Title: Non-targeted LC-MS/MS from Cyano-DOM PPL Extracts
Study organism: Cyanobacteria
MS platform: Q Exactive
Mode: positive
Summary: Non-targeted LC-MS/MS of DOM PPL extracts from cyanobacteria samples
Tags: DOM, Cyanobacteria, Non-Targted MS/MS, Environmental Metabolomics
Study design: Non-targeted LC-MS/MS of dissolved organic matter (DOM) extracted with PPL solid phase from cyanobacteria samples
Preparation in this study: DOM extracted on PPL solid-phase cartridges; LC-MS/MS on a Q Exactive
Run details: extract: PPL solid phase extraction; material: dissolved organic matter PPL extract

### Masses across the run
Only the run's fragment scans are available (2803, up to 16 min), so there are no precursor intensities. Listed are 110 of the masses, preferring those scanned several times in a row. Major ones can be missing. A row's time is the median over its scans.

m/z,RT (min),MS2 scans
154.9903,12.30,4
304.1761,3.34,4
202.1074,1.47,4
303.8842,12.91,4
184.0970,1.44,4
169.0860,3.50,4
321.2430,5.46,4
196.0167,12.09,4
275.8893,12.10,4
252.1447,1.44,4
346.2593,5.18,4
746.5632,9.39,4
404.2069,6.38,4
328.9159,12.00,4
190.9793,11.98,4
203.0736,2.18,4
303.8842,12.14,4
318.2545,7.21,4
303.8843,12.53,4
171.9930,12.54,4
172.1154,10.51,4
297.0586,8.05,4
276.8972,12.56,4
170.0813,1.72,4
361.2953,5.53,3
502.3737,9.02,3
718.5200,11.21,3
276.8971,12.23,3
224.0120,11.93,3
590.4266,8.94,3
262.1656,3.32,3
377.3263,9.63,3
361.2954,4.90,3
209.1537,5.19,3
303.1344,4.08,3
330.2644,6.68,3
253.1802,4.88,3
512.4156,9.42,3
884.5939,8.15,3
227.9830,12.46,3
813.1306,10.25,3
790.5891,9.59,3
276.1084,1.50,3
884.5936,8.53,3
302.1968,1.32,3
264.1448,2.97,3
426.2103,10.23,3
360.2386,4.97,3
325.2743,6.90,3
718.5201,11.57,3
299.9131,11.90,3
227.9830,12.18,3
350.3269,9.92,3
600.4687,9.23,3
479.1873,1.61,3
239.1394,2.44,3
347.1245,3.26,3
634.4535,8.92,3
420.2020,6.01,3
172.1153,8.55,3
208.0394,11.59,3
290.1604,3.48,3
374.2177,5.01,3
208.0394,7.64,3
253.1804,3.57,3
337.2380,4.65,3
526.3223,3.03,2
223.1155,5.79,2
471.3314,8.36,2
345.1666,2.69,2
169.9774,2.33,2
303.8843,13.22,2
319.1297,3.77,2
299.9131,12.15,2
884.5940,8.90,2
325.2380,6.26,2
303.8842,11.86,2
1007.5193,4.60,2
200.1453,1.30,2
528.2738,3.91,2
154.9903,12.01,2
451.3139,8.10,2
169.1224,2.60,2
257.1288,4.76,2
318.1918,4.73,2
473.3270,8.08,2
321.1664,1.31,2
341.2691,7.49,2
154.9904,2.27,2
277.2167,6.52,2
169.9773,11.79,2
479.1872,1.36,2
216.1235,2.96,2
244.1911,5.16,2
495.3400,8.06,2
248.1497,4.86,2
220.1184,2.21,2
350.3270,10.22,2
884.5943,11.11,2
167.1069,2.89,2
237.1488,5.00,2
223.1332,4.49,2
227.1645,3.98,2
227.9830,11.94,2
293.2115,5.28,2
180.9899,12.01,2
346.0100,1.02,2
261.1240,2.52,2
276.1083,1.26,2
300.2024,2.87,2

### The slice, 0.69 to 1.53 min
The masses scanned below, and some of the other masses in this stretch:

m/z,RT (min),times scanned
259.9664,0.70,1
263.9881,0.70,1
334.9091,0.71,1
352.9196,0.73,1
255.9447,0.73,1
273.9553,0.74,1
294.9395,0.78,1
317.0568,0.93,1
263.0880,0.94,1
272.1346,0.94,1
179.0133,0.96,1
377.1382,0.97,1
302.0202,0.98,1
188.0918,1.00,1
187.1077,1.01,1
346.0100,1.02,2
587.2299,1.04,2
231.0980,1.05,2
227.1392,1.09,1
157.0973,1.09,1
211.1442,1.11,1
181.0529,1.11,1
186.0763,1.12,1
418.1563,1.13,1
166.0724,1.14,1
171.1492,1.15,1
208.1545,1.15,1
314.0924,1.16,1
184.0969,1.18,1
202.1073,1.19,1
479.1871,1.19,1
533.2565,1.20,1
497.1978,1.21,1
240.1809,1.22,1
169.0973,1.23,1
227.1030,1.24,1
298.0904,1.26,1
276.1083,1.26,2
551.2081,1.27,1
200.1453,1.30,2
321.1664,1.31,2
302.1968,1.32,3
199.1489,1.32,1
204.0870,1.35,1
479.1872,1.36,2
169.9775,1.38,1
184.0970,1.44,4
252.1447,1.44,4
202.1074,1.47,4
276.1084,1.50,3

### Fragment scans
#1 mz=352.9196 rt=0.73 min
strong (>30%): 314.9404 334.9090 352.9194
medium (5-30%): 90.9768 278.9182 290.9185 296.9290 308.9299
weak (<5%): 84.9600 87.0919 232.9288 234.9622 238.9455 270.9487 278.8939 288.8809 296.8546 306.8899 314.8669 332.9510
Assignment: Likely inorganic or metal-containing ion. (p = 0.65)

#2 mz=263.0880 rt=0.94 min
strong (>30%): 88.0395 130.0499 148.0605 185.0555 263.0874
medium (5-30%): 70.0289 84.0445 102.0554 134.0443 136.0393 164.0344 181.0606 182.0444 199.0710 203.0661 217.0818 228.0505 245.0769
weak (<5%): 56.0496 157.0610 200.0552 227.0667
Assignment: Ion C9H15N2O7+, likely [M+H]+ of C9H14N2O7; structure open. (p = 1.00). Likely class: Carboxylic acids and derivatives.
Fragment ions:
- 263.0874 = C9H15N2O7+ precursor
- 245.0769 = C9H13N2O6+
- 228.0505 = C9H10NO6+
- 227.0667 = C9H11N2O5+
- 217.0818 = C8H13N2O5+
- 203.0661 = C7H11N2O5+
- 199.0710 = C8H11N2O4+
- 185.0555 = C7H9N2O4+
- 182.0444 = C8H8NO4+
- 181.0606 = C8H9N2O3+
- 164.0344 = C8H6NO3+
- 148.0605 = C5H10NO4+
- 136.0393 = C7H6NO2+
- 134.0443 = C4H8NO4+
- 130.0499 = C5H8NO3+
- 102.0554 = C4H8NO2+
- 88.0395 = C3H6NO2+
- 84.0445 = C4H6NO+
- 70.0289 = C3H4NO+
- 56.0496 = C3H6N+

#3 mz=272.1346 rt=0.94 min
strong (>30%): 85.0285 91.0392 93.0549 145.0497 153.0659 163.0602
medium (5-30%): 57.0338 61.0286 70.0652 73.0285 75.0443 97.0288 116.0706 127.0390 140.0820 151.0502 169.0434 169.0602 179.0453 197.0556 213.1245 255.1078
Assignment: Composition C9H22NO8+; not identified further. (p = 1.00).
Fragment ions:
- 255.1078 = C9H19O8+
- 163.0602 = C6H11O5+
- 145.0497 = C6H9O4+
- 127.0390 = C6H7O3+
- 97.0288 = C5H5O2+
- 93.0549 = C3H9O3+
- 91.0392 = C3H7O3+
- 85.0285 = C4H5O2+
- 75.0443 = C3H7O2+
- 73.0285 = C3H5O2+
- 61.0286 = C2H5O2+
- 57.0338 = C3H5O+

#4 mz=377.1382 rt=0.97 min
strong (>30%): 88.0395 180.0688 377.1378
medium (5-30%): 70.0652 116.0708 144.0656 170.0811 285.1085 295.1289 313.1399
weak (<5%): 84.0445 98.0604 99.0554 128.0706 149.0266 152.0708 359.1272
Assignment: Candidate ion formulas, none certain: C15H25N2O7S+, score 0.82. If right, neutral C15H24N2O7S, [M+H]+. Under C15H25N2O7S+: peaks explained: 359.1272 C15H23N2O6S+, 313.1399 C14H21N2O6+, 295.1289 C14H19N2O5+, 285.1085 C12H17N2O6+, 180.0688 C6H14NO3S+, 170.0811 C8H12NO3+, 144.0656 C6H10NO3+, 116.0708 C5H10NO2+, 88.0395 C3H6NO2+, 70.0652 C4H8N+.

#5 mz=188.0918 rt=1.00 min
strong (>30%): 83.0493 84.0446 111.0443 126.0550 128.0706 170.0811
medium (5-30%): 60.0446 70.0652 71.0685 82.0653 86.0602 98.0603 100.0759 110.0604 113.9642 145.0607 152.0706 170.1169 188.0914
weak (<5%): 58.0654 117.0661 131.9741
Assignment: Composition C8H14NO4+; not identified further. (p = 1.00). Likely class: Organooxygen compounds.
Fragment ions:
- 188.0914 = C8H14NO4+ precursor
- 170.0811 = C8H12NO3+
- 152.0706 = C8H10NO2+
- 128.0706 = C6H10NO2+
- 126.0550 = C6H8NO2+
- 111.0443 = C6H7O2+
- 110.0604 = C6H8NO+
- 100.0759 = C5H10NO+
- 98.0603 = C5H8NO+
- 86.0602 = C4H8NO+
- 84.0446 = C4H6NO+
- 83.0493 = C5H7O+
- 82.0653 = C5H8N+
- 70.0652 = C4H8N+
- 60.0446 = C2H6NO+
- 58.0654 = C3H8N+

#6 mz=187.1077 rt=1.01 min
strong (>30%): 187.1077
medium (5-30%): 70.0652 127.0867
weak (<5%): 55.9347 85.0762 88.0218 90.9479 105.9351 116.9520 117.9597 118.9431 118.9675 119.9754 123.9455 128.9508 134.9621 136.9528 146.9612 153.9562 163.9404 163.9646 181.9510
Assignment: Tentative composition C8H15N2O3+. (p = 0.58).
Fragment ions:
- 187.1077 = C8H15N2O3+ precursor
- 127.0867 = C6H11N2O+
- 85.0762 = C4H9N2+
- 70.0652 = C4H8N+

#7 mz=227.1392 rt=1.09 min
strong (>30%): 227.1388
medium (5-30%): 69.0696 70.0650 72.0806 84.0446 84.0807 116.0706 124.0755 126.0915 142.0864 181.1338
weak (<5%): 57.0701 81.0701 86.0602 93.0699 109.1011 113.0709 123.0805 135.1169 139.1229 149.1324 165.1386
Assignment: Ion C11H19N2O3+, likely [M+H]+ of C11H18N2O3; structure open. (p = 0.84).
Fragment ions:
- 227.1388 = C11H19N2O3+ precursor
- 181.1338 = C10H17N2O+
- 165.1386 = C10H17N2+
- 142.0864 = C7H12NO2+
- 139.1229 = C8H15N2+
- 135.1169 = C10H15+
- 126.0915 = C7H12NO+
- 124.0755 = C7H10NO+
- 123.0805 = C8H11O+
- 116.0706 = C5H10NO2+
- 113.0709 = C5H9N2O+
- 109.1011 = C8H13+
- 93.0699 = C7H9+
- 86.0602 = C4H8NO+
- 84.0807 = C5H10N+
- 84.0446 = C4H6NO+
- 81.0701 = C6H9+
- 72.0806 = C4H10N+
- 70.0650 = C4H8N+
- 69.0696 = C5H9+
- 57.0701 = C4H9+

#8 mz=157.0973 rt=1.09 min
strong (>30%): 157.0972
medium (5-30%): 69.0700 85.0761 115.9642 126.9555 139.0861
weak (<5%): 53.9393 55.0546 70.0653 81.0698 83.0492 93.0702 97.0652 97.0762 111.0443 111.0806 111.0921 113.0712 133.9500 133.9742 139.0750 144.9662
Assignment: Composition C7H13N2O2+; not identified further. (p = 0.98).
Fragment ions:
- 157.0972 = C7H13N2O2+ precursor
- 139.0861 = C7H11N2O+
- 113.0712 = C5H9N2O+
- 111.0921 = C6H11N2+
- 111.0443 = C6H7O2+
- 97.0762 = C5H9N2+
- 97.0652 = C6H9O+
- 85.0761 = C4H9N2+
- 83.0492 = C5H7O+
- 81.0698 = C6H9+
- 70.0653 = C4H8N+
- 69.0700 = C5H9+
- 55.0546 = C4H7+

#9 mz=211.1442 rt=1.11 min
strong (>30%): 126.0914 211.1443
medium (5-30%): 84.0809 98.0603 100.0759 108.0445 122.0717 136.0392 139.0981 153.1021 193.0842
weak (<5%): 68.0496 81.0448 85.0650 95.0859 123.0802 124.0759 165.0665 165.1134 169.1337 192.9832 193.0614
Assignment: Ion C11H19N2O2+, likely [M+H]+ of C11H18N2O2; structure open. (p = 0.82).
Ranked candidates for C11H18N2O2 [M+H]+:
- 0.17 4-[3-(3-oxobut-1-enylamino)propylamino]but-3-en-2-one, CC(=O)C=CNCCCNC=CC(C)=O
- 0.83 not listed
Fragment ions:
- 211.1443 = C11H19N2O2+ precursor
- 153.1021 = C8H13N2O+
- 126.0914 = C7H12NO+
- 124.0759 = C7H10NO+
- 123.0802 = C8H11O+
- 108.0445 = C6H6NO+
- 100.0759 = C5H10NO+
- 98.0603 = C5H8NO+
- 84.0809 = C5H10N+

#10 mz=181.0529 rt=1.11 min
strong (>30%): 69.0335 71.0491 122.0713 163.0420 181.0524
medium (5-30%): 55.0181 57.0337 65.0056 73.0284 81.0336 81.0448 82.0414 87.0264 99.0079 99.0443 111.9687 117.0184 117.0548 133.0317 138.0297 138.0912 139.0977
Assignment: Ion C6H13O4S+, likely [M+H]+ of C6H12O4S; structure open. (p = 0.78).
Ranked candidates for C6H12O4S [M+H]+:
- 0.07 C[S+]([O-])C=CC(O)C(O)CO (in silico)
- 0.04 5-(hydroxymethyl)-3-methylsulfanyloxolane-2,4-diol, CSC1C(O)OC(CO)C1O
- 0.03 2-(hydroxymethyl)-4-methylsulfanyloxolane-3,4-diol, CSC1(O)COC(CO)C1O
- 0.86 not listed
Fragment ions:
- 181.0524 = C6H13O4S+ precursor
- 163.0420 = C6H11O3S+
- 133.0317 = C5H9O2S+
- 117.0548 = C5H9O3+
- 117.0184 = C4H5O4+
- 99.0443 = C5H7O2+
- 99.0079 = C4H3O3+
- 87.0264 = C4H7S+
- 81.0336 = C5H5O+
- 73.0284 = C3H5O2+
- 71.0491 = C4H7O+
- 69.0335 = C4H5O+
- 65.0056 = CH5OS+
- 57.0337 = C3H5O+
- 55.0181 = C3H3O+

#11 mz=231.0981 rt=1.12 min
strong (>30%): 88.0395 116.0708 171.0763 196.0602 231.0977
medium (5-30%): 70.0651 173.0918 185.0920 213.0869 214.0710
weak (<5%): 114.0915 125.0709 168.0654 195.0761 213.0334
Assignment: Likely Aspartyl-proline, NC(CC(=O)O)C(=O)N1CCCC1C(=O)O or a close isomer (C9H14N2O5, [M+H]+). (p = 0.71). Likely class: Carboxylic acids and derivatives.
Fragment ions:
- 231.0977 = C9H15N2O5+ precursor
- 214.0710 = C9H12NO5+
- 213.0869 = C9H13N2O4+
- 196.0602 = C9H10NO4+
- 195.0761 = C9H11N2O3+
- 185.0920 = C8H13N2O3+
- 173.0918 = C7H13N2O3+
- 171.0763 = C7H11N2O3+
- 125.0709 = C6H9N2O+
- 116.0708 = C5H10NO2+
- 88.0395 = C3H6NO2+
- 70.0651 = C4H8N+

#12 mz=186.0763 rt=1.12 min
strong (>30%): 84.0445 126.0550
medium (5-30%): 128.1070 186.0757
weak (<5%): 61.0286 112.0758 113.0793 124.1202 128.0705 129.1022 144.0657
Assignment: Level 3: related to the [M+H]+ ion of a known compound, CCNC(CCCC(=O)O)C(=O)O, with -H4 (-4.0313 Da). (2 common, 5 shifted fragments) So [M+H]+ of C8H11NO4. Treat the relationship as a lead only.
Fragment ions:
- 186.0757 = C8H12NO4+ precursor
- 144.0657 = C6H10NO3+
- 126.0550 = C6H8NO2+
- 112.0758 = C6H10NO+
- 84.0445 = C4H6NO+

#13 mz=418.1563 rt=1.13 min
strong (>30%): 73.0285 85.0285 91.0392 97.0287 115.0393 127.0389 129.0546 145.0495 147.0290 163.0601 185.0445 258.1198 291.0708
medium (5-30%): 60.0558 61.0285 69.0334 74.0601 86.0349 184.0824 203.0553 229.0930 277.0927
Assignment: Composition C14H28NO13+; not identified further. (p = 0.99).
Fragment ions:
- 291.0708 = C11H15O9+
- 277.0927 = C11H17O8+
- 203.0553 = C8H11O6+
- 185.0445 = C8H9O5+
- 184.0824 = C5H14NO6+
- 163.0601 = C6H11O5+
- 147.0290 = C5H7O5+
- 145.0495 = C6H9O4+
- 129.0546 = C6H9O3+
- 127.0389 = C6H7O3+
- 115.0393 = C5H7O3+
- 97.0287 = C5H5O2+
- 91.0392 = C3H7O3+
- 85.0285 = C4H5O2+
- 73.0285 = C3H5O2+
- 69.0334 = C4H5O+
- 61.0285 = C2H5O2+

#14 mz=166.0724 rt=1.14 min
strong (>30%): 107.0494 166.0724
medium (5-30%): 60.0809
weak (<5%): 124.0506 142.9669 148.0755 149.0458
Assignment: Ion C6H8N5O+, likely [M+H]+ of C6H7N5O; structure open.

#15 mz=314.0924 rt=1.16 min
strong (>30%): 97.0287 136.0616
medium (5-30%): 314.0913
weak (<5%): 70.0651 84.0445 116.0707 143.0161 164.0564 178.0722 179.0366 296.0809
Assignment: Ion C11H16N5O4S+, likely [M+H]+ of C11H15N5O4S; structure open. (p = 0.98). Likely class: 5'-deoxyribonucleosides.
Fragment ions:
- 314.0913 = C11H16N5O4S+ precursor
- 296.0809 = C11H14N5O3S+
- 164.0564 = C6H6N5O+
- 136.0616 = C5H6N5+
- 116.0707 = C5H10NO2+
- 97.0287 = C5H5O2+
- 70.0651 = C4H8N+

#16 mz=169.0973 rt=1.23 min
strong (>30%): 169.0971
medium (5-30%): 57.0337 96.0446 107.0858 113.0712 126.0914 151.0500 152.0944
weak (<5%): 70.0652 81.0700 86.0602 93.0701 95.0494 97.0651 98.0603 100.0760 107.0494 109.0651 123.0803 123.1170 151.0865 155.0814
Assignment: Composition C8H13N2O2+; not identified further. (p = 0.98).
Fragment ions:
- 169.0971 = C8H13N2O2+ precursor
- 155.0814 = C7H11N2O2+
- 152.0944 = C8H12N2O+•
- 151.0865 = C8H11N2O+
- 126.0914 = C7H12NO+
- 113.0712 = C5H9N2O+
- 109.0651 = C7H9O+
- 107.0494 = C7H7O+
- 100.0760 = C5H10NO+
- 98.0603 = C5H8NO+
- 97.0651 = C6H9O+
- 96.0446 = C5H6NO+
- 95.0494 = C6H7O+
- 93.0701 = C7H9+
- 86.0602 = C4H8NO+
- 81.0700 = C6H9+
- 70.0652 = C4H8N+
- 57.0337 = C3H5O+

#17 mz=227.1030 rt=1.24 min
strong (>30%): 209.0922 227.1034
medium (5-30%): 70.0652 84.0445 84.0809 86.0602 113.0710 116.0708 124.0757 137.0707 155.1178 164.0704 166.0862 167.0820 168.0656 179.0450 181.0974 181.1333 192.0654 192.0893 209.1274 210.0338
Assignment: Ion C10H15N2O4+, likely [M+H]+ of C10H14N2O4; structure open. (p = 0.84).
Ranked candidates for C10H14N2O4 [M+H]+:
- 0.07 Cyclo(Pro-Glu), O=C(O)CCC1NC(=O)C2CCCN2C1=O
- 0.03 Pelopurin B, O=C1N2CCCC2(O)C(=O)N2CCCC12O
- 0.90 not listed
Fragment ions:
- 227.1034 = C10H15N2O4+ precursor
- 209.0922 = C10H13N2O3+
- 192.0654 = C10H10NO3+
- 181.0974 = C9H13N2O2+
- 179.0450 = C8H7N2O3+
- 168.0656 = C8H10NO3+
- 167.0820 = C8H11N2O2+
- 166.0862 = C9H12NO2+
- 164.0704 = C9H10NO2+
- 155.1178 = C8H15N2O+
- 137.0707 = C7H9N2O+
- 124.0757 = C7H10NO+
- 116.0708 = C5H10NO2+
- 113.0710 = C5H9N2O+
- 86.0602 = C4H8NO+
- 84.0809 = C5H10N+
- 84.0445 = C4H6NO+
- 70.0652 = C4H8N+

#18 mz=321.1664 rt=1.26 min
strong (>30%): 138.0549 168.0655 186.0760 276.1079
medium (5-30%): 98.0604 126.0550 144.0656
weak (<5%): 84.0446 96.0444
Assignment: Composition C13H25N2O7+; not identified further. (p = 1.00). Likely class: Organooxygen compounds.
Fragment ions:
- 276.1079 = C11H18NO7+
- 186.0760 = C8H12NO4+
- 168.0655 = C8H10NO3+
- 144.0656 = C6H10NO3+
- 138.0549 = C7H8NO2+
- 126.0550 = C6H8NO2+
- 98.0604 = C5H8NO+

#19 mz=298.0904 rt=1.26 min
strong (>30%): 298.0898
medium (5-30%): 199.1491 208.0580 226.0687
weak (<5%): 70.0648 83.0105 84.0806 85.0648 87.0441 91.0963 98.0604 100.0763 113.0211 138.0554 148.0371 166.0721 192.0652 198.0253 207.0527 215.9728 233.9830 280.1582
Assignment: Composition C11H17NNaO7+; not identified further. (p = 0.99).
Fragment ions:
- 298.0898 = C11H17NNaO7+ precursor
- 226.0687 = C8H13NNaO5+
- 208.0580 = C8H11NNaO4+
- 148.0371 = C6H7NNaO2+
- 138.0554 = C7H8NO2+
- 113.0211 = C3H6NaO3+
- 87.0441 = C4H7O2+
- 83.0105 = C2H4NaO2+

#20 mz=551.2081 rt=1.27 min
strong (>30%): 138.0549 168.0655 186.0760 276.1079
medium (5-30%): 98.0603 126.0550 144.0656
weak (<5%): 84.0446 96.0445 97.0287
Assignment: Composition C22H35N2O14+; not identified further. (p = 0.94).
Fragment ions:
- 276.1079 = C11H18NO7+
- 186.0760 = C8H12NO4+
- 168.0655 = C8H10NO3+
- 144.0656 = C6H10NO3+
- 138.0549 = C7H8NO2+
- 126.0550 = C6H8NO2+
- 98.0603 = C5H8NO+
- 97.0287 = C5H5O2+

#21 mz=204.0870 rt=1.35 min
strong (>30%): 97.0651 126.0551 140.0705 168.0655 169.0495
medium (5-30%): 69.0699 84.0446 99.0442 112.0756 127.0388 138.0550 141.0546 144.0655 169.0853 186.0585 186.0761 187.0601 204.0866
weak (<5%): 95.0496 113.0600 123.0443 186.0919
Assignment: Composition C8H14NO5+; not identified further. (p = 1.00).
Fragment ions:
- 204.0866 = C8H14NO5+ precursor
- 187.0601 = C8H11O5+
- 186.0761 = C8H12NO4+
- 169.0495 = C8H9O4+
- 168.0655 = C8H10NO3+
- 144.0655 = C6H10NO3+
- 141.0546 = C7H9O3+
- 140.0705 = C7H10NO2+
- 138.0550 = C7H8NO2+
- 127.0388 = C6H7O3+
- 126.0551 = C6H8NO2+
- 123.0443 = C7H7O2+
- 113.0600 = C6H9O2+
- 112.0756 = C6H10NO+
- 99.0442 = C5H7O2+
- 97.0651 = C6H9O+
- 95.0496 = C6H7O+
- 84.0446 = C4H6NO+
- 69.0699 = C5H9+

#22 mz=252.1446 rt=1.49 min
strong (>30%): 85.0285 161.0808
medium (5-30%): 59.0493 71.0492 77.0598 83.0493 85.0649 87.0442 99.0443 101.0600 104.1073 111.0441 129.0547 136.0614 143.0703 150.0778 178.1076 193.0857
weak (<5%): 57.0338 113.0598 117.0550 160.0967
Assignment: Composition C10H22NO6+; not identified further. (p = 0.99).
Fragment ions:
- 178.1076 = C7H16NO4+
- 161.0808 = C7H13O4+
- 160.0967 = C7H14NO3+
- 143.0703 = C7H11O3+
- 129.0547 = C6H9O3+
- 117.0550 = C5H9O3+
- 111.0441 = C6H7O2+
- 101.0600 = C5H9O2+
- 99.0443 = C5H7O2+
- 87.0442 = C4H7O2+
- 85.0649 = C5H9O+
- 85.0285 = C4H5O2+
- 83.0493 = C5H7O+
- 77.0598 = C3H9O2+
- 71.0492 = C4H7O+
- 59.0493 = C3H7O+
- 57.0338 = C3H5O+

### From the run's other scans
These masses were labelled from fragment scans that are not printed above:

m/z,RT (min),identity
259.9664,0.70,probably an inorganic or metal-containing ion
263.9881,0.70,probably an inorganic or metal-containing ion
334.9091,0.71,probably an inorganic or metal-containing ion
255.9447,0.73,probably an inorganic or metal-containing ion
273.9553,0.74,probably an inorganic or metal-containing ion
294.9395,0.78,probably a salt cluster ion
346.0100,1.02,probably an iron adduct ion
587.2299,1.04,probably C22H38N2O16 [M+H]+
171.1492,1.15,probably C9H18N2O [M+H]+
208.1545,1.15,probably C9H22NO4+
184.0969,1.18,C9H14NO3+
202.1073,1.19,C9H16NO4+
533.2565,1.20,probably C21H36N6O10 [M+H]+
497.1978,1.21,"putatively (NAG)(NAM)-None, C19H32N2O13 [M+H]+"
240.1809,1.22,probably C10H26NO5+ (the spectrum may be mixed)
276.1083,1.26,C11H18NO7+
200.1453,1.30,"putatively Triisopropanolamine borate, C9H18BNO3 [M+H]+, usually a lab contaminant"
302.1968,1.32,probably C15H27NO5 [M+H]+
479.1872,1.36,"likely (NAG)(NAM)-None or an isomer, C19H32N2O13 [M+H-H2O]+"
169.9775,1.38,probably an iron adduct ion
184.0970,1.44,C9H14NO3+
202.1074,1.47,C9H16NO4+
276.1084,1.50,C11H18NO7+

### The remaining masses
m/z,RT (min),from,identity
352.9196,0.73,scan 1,probably an inorganic or metal-containing ion
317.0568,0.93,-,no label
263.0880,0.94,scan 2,probably C9H14N2O7 [M+H]+
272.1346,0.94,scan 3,C9H22NO8+
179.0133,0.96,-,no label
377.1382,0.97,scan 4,no label
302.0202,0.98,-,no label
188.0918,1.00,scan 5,C8H14NO4+
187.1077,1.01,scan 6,tentatively C8H15N2O3+
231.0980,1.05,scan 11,"likely Aspartyl-proline or an isomer, C9H14N2O5 [M+H]+"
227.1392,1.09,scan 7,probably C11H18N2O3 [M+H]+
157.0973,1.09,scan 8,C7H13N2O2+
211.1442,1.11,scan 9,probably C11H18N2O2 [M+H]+
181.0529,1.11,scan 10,probably C6H12O4S [M+H]+
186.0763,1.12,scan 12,probably C8H11NO4 [M+H]+
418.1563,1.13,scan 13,C14H28NO13+
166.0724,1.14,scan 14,probably C6H7N5O [M+H]+
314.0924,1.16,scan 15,probably C11H15N5O4S [M+H]+
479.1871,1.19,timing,probably [M+H-H2O]+ of the molecule that gives 497.1978 (putatively (NAG)(NAM)-None)
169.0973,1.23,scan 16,C8H13N2O2+
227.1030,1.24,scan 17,probably C10H14N2O4 [M+H]+
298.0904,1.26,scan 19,C11H17NNaO7+
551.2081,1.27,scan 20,C22H35N2O14+
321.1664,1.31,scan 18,C13H25N2O7+
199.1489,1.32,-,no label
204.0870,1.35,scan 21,C8H14NO5+
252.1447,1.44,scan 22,C10H22NO6+

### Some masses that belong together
- At 1.21 min, 2 masses probably come from one molecule, putatively (NAG)(NAM)-None (C19H32N2O13): 497.1978 [M+H]+ and 479.1871 [M+H-H2O]+.